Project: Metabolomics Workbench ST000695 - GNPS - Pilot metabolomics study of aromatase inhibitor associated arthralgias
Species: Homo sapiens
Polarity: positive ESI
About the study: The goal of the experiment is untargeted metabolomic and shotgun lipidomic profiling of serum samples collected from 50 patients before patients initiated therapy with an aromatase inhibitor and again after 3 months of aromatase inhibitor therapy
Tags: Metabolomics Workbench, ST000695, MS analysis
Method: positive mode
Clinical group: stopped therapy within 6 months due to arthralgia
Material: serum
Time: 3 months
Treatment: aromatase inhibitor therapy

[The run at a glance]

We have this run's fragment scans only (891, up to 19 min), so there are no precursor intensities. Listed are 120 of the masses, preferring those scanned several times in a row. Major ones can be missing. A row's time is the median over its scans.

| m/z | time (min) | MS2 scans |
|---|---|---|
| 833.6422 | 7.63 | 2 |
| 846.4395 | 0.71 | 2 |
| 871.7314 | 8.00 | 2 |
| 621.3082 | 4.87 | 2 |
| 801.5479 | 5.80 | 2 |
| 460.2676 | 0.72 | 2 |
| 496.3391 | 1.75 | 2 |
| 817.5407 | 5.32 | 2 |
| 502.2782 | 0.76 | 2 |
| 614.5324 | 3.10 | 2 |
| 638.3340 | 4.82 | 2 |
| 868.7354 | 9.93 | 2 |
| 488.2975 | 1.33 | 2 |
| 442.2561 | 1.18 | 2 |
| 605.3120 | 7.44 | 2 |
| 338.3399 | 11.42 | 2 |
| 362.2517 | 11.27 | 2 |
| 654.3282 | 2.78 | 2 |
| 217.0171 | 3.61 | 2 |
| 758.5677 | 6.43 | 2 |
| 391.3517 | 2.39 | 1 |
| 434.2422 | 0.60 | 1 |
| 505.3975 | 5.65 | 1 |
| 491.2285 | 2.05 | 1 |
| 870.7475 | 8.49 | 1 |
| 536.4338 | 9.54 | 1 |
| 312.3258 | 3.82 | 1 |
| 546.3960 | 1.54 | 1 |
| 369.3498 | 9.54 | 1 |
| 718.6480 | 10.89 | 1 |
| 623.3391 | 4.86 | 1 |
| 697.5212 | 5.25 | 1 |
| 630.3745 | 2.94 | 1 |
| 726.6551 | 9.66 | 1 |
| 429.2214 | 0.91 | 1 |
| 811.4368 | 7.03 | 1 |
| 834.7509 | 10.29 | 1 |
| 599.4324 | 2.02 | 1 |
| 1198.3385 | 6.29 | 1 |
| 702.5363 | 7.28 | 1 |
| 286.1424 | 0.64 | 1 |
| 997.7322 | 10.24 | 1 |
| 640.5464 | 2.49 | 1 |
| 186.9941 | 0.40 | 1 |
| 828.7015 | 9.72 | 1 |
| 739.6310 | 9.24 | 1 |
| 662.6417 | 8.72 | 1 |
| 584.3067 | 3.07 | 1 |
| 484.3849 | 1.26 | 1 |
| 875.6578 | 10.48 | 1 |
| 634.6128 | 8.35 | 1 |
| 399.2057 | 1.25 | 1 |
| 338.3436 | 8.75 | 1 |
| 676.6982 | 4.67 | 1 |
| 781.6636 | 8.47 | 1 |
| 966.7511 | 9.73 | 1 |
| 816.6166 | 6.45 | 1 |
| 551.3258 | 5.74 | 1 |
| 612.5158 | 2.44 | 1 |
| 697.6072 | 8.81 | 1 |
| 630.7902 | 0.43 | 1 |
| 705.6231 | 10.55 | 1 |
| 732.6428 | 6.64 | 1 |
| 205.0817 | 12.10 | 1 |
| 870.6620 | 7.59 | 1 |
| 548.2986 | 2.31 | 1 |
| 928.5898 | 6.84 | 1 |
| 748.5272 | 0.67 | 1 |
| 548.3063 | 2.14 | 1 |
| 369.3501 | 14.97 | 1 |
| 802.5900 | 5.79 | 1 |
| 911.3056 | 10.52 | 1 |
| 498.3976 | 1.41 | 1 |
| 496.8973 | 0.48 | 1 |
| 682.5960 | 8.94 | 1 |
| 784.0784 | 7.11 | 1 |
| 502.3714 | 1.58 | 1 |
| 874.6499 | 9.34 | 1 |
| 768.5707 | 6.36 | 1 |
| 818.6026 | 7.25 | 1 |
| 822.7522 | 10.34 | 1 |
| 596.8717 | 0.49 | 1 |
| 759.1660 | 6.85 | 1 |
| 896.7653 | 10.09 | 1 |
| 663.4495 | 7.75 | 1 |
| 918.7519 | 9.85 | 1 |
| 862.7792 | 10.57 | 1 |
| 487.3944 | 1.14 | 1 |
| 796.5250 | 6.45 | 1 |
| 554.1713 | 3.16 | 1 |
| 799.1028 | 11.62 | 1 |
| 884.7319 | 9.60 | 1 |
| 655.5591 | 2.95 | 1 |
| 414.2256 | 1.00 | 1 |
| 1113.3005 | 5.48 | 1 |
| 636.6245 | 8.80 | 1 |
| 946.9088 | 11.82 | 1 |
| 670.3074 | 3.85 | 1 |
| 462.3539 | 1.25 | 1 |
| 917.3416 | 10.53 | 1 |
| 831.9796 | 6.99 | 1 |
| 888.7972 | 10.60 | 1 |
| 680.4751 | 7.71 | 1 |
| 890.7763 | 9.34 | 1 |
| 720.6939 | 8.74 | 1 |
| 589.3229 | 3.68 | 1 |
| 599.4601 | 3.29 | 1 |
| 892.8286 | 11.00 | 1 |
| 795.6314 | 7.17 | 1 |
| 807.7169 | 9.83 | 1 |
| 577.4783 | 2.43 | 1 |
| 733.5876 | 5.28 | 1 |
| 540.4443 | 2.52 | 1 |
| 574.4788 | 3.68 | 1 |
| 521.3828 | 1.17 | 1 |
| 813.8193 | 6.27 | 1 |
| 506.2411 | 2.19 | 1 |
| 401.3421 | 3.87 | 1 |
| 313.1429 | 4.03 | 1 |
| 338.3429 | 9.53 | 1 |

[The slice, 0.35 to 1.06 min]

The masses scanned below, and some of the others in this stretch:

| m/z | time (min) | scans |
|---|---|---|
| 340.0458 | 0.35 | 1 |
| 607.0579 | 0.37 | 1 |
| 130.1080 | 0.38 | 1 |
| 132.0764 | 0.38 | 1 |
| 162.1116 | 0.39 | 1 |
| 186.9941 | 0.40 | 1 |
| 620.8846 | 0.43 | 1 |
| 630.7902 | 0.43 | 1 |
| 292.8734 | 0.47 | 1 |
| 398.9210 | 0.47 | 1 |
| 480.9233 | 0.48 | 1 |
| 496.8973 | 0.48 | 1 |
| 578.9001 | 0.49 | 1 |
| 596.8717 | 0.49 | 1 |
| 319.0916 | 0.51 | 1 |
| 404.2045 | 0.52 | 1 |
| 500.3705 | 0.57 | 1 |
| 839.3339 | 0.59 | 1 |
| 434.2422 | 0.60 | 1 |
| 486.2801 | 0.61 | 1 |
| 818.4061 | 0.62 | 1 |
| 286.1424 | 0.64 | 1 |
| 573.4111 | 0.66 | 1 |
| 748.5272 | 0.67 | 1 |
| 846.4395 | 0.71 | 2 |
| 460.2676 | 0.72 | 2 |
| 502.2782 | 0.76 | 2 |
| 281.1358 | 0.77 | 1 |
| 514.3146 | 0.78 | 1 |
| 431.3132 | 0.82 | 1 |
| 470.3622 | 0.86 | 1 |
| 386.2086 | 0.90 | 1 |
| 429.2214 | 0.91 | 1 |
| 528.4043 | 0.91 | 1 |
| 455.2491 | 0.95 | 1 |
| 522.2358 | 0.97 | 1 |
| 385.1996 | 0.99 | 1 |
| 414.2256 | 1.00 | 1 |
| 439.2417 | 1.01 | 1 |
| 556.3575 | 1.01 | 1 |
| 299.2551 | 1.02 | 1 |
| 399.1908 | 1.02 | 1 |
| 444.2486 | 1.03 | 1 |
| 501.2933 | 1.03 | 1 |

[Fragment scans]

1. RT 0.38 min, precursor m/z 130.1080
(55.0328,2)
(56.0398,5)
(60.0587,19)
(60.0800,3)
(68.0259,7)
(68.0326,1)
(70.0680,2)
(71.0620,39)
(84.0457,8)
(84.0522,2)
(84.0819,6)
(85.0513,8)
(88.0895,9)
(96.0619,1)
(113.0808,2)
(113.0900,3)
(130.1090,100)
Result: The ion is C4H12N5+. A better scan would help confirm this.

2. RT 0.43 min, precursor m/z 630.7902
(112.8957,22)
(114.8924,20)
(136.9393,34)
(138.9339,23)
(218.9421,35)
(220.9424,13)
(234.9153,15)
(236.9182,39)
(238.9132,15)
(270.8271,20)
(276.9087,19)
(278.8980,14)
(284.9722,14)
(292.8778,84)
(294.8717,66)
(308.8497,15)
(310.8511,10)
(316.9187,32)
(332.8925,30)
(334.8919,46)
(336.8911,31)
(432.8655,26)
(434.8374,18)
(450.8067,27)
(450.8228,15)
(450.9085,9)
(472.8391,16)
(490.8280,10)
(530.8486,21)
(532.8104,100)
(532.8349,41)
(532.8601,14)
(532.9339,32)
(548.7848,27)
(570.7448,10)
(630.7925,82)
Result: Likely inorganic or metal-containing ion. Estimated probability 0.80.

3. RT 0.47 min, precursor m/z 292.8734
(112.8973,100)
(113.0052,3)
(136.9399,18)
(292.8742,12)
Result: Probably not a sample metabolite as such: salt cluster ion, C2H6O6ClPNaK2+. A better scan would help confirm this. Estimated probability 0.95.

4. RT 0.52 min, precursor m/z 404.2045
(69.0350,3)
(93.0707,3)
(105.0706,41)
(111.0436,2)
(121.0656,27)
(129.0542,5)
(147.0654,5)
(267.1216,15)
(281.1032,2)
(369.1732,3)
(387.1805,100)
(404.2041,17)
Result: Likely formula C22H26O6 ([M+NH4]+, ion C22H30NO6+). Estimated probability 0.99.
Peak formulas, by exact mass: 105.0706 C8H9+ | 121.0656 C8H9O+ | 129.0542 C6H9O3+ | 147.0654 C6H11O4+ | 267.1216 C14H19O5+ | 387.1805 C22H27O6+ (loss of NH3) | 404.2041 C22H30NO6+ (precursor)
Possible structures for C22H26O6 [M+NH4]+ (probability): Cc1ccc(C2OC3COC(c4ccc(C)cc4)OC3C(C(O)CO)O2)cc1 47% | Cc1cccc(C2OC3COC(c4cccc(C)c4)OC3C(C(O)CO)O2)c1 6% | Cc1ccccc1C1OC2COC(c3ccccc3C)OC2C(C(O)CO)O1 5% | Cc1ccc(C2OCC(C3OC(c4ccc(C)cc4)OC3C(O)CO)O2)cc1 4% | none of these 38%

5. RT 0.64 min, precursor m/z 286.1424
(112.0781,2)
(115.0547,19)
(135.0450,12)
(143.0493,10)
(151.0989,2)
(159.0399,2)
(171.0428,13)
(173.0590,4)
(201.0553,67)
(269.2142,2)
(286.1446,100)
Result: C17H19NO3, seen as [M+H]+. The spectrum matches Piperine, N1(C(=O)C=CC=Cc2ccc3c(c2)OCO3)CCCCC1 (MSI level 2).
Peak formulas, by exact mass: 115.0547 C9H7+ | 135.0450 C8H7O2+ | 143.0493 C10H7O+ | 173.0590 C11H9O2+ (piece *C=CC=Cc1ccc2c(c1)OCO2) | 201.0553 C12H9O3+ (piece *C(=O)C=CC=Cc1ccc2c(c1)OCO2) | 286.1446 C17H20NO3+ (precursor)

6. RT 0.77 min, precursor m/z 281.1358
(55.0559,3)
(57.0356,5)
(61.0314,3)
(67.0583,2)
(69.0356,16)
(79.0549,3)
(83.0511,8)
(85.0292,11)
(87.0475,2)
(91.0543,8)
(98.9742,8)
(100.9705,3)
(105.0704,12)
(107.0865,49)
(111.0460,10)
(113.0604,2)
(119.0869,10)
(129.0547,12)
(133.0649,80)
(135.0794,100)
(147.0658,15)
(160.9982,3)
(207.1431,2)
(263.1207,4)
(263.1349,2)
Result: The ion is C15H21O5+. Estimated probability 0.99.
Peak formulas, by exact mass: 85.0292 C4H5O2+ | 91.0543 C7H7+ | 105.0704 C8H9+ | 107.0865 C8H11+ | 119.0869 C9H11+ | 129.0547 C6H9O3+ | 133.0649 C9H9O+ | 147.0658 C6H11O4+

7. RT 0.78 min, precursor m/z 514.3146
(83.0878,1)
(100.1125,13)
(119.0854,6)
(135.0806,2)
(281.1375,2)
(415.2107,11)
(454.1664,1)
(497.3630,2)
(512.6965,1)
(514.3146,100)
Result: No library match. Candidate ion formulas, none certain: C30H44NO6+, score 0.43. Fragments with one fitting formula: 119.0854 C9H11+, 100.1125 C6H14N+.

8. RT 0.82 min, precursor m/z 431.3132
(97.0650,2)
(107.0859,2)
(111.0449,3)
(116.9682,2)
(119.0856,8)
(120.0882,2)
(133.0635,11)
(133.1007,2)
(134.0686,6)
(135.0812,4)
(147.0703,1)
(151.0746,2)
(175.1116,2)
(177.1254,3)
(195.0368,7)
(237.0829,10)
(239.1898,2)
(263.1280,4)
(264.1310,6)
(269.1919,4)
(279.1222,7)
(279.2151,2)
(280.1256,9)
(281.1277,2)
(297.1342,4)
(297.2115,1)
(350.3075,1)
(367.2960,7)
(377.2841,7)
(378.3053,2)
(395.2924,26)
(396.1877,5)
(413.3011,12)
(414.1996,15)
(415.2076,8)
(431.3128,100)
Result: [M+H]+ of C27H42O4, probably CC(CCCC(C)C1CCC2C3C(O)CC4=CC(=O)CCC4(C)C3CCC12C)C(=O)O.

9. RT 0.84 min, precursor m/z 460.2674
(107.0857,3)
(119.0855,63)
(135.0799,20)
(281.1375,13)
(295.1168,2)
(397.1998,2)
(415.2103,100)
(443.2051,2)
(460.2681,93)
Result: Best ion formula, uncertain: C26H38NO6+. Estimated probability 0.59.
Peak formulas, by exact mass: 119.0855 C9H11+ | 135.0799 C9H11O+ | 281.1375 C15H21O5+ | 415.2103 C24H31O6+ (loss of C2H7N) | 460.2681 C26H38NO6+ (precursor)

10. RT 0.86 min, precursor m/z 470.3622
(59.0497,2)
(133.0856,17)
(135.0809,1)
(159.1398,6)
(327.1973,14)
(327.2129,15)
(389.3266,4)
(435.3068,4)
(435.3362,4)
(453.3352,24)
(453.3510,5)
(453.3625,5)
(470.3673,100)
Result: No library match. Candidate ion formulas, none certain: C30H48NO3+, score 0.72. Assuming C30H48NO3+: assigned ions: 453.3352 C30H45O3+, 327.1973 C21H27O3+, 135.0809 C9H11O+, 59.0497 C3H7O+.

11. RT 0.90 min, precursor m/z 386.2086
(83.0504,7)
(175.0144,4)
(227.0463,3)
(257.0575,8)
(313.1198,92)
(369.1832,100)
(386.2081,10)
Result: Best ion formula, uncertain: C19H33NO5P+. Estimated probability 0.57.
Peak formulas, by exact mass: 83.0504 C5H7O+ | 257.0575 C11H14O5P+ | 313.1198 C15H22O5P+ (loss of C4H11N) | 369.1832 C19H30O5P+ (loss of NH3) | 386.2081 C19H33NO5P+ (precursor)

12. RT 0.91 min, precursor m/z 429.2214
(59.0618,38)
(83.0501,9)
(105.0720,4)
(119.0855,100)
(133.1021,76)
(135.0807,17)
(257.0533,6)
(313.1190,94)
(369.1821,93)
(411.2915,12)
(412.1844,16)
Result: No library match. No formula scored well. Fragments with one fitting formula: 133.1021 C10H13+, 119.0855 C9H11+, 83.0501 C5H7O+.

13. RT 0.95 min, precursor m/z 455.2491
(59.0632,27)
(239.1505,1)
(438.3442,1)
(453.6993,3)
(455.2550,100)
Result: Best ion formula, uncertain: C26H35N2O5+. Another ion of the same compound would help confirm this.

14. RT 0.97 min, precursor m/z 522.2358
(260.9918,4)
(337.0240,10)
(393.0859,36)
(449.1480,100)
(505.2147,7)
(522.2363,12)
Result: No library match. Candidate ion formulas, none certain: C23H40NO10S+, score 0.20.

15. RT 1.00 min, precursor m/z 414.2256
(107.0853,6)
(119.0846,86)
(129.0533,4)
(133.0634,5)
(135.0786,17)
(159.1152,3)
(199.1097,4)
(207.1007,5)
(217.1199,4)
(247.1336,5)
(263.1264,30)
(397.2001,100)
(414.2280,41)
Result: The ion is C24H32NO5+. Estimated probability 0.99.
Peak formulas, by exact mass: 107.0853 C8H11+ | 119.0846 C9H11+ | 207.1007 C12H15O3+ | 247.1336 C15H19O3+ | 263.1264 C15H19O4+ | 397.2001 C24H29O5+ (loss of NH3) | 414.2280 C24H32NO5+ (precursor)

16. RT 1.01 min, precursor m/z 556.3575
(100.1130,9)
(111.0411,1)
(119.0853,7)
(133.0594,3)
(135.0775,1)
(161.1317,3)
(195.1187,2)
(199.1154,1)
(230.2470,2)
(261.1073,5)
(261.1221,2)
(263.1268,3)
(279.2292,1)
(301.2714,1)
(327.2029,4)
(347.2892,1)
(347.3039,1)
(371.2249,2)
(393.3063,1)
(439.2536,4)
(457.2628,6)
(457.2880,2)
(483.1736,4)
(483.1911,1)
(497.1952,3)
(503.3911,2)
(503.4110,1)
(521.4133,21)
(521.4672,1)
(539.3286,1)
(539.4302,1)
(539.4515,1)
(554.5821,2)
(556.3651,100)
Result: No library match. No formula scored well. Fragments with one fitting formula: 119.0853 C9H11+, 100.1130 C6H14N+.

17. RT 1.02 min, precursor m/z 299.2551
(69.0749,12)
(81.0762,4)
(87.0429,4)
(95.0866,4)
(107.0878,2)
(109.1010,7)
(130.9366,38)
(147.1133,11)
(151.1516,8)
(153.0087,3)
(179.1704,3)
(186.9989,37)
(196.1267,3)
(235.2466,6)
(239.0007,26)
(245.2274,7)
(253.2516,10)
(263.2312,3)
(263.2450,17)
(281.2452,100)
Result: Best ion formula, uncertain: C18H35O3+. A better scan would help confirm this.

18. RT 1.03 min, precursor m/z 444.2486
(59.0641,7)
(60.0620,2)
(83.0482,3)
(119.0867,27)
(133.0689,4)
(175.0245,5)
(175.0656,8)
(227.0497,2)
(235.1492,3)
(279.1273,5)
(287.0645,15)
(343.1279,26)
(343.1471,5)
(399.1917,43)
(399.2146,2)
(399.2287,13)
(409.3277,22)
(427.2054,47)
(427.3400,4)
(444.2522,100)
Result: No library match. No formula scored well. Mass differences fit CH3NO to 399.2287, C2H7N to 399.1917. Fragments with one fitting formula: 119.0867 C9H11+.

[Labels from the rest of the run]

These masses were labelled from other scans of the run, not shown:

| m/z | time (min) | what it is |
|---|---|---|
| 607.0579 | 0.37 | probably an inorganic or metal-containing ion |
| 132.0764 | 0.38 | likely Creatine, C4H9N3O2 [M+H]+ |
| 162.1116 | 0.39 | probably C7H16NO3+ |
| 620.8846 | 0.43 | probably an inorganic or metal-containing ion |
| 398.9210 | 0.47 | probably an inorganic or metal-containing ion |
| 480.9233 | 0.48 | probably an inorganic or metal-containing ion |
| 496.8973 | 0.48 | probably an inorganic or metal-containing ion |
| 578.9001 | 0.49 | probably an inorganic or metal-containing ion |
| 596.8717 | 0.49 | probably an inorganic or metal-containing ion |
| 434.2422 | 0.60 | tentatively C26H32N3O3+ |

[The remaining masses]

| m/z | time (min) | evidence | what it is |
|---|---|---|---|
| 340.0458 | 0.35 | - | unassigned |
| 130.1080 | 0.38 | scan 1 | probably C4H12N5+ |
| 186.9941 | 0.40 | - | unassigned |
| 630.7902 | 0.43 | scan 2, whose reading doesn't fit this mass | unassigned |
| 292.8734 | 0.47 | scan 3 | probably a salt cluster ion |
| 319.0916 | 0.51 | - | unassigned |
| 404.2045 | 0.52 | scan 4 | probably C22H26O6 [M+NH4]+ |
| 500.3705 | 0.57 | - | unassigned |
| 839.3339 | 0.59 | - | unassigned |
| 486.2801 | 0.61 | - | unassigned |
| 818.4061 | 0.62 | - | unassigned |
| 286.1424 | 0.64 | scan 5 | putatively Piperine, C17H19NO3 [M+H]+ |
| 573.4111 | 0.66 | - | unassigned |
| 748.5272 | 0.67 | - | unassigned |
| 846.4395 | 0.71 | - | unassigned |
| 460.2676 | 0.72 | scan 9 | tentatively C26H38NO6+ |
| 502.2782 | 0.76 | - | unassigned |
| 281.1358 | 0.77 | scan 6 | C15H21O5+ |
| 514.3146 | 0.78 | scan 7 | unassigned |
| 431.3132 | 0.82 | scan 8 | likely CC(CCCC(C)C1CCC2C3C(O)CC4=CC(=O)CCC4(C)C3CCC12C)C(=O)O, C27H42O4 [M+H]+ |
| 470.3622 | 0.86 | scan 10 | unassigned |
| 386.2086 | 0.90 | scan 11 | tentatively C19H33NO5P+ |
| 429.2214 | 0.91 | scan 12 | unassigned |
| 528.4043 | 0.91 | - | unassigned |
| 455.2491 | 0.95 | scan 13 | tentatively C26H35N2O5+ |
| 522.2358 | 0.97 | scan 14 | unassigned |
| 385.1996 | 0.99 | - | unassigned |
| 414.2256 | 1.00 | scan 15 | C24H32NO5+ |
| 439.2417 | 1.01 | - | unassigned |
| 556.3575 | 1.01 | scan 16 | unassigned |
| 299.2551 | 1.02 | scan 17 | tentatively C18H35O3+ |
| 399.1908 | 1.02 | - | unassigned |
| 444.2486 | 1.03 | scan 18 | unassigned |
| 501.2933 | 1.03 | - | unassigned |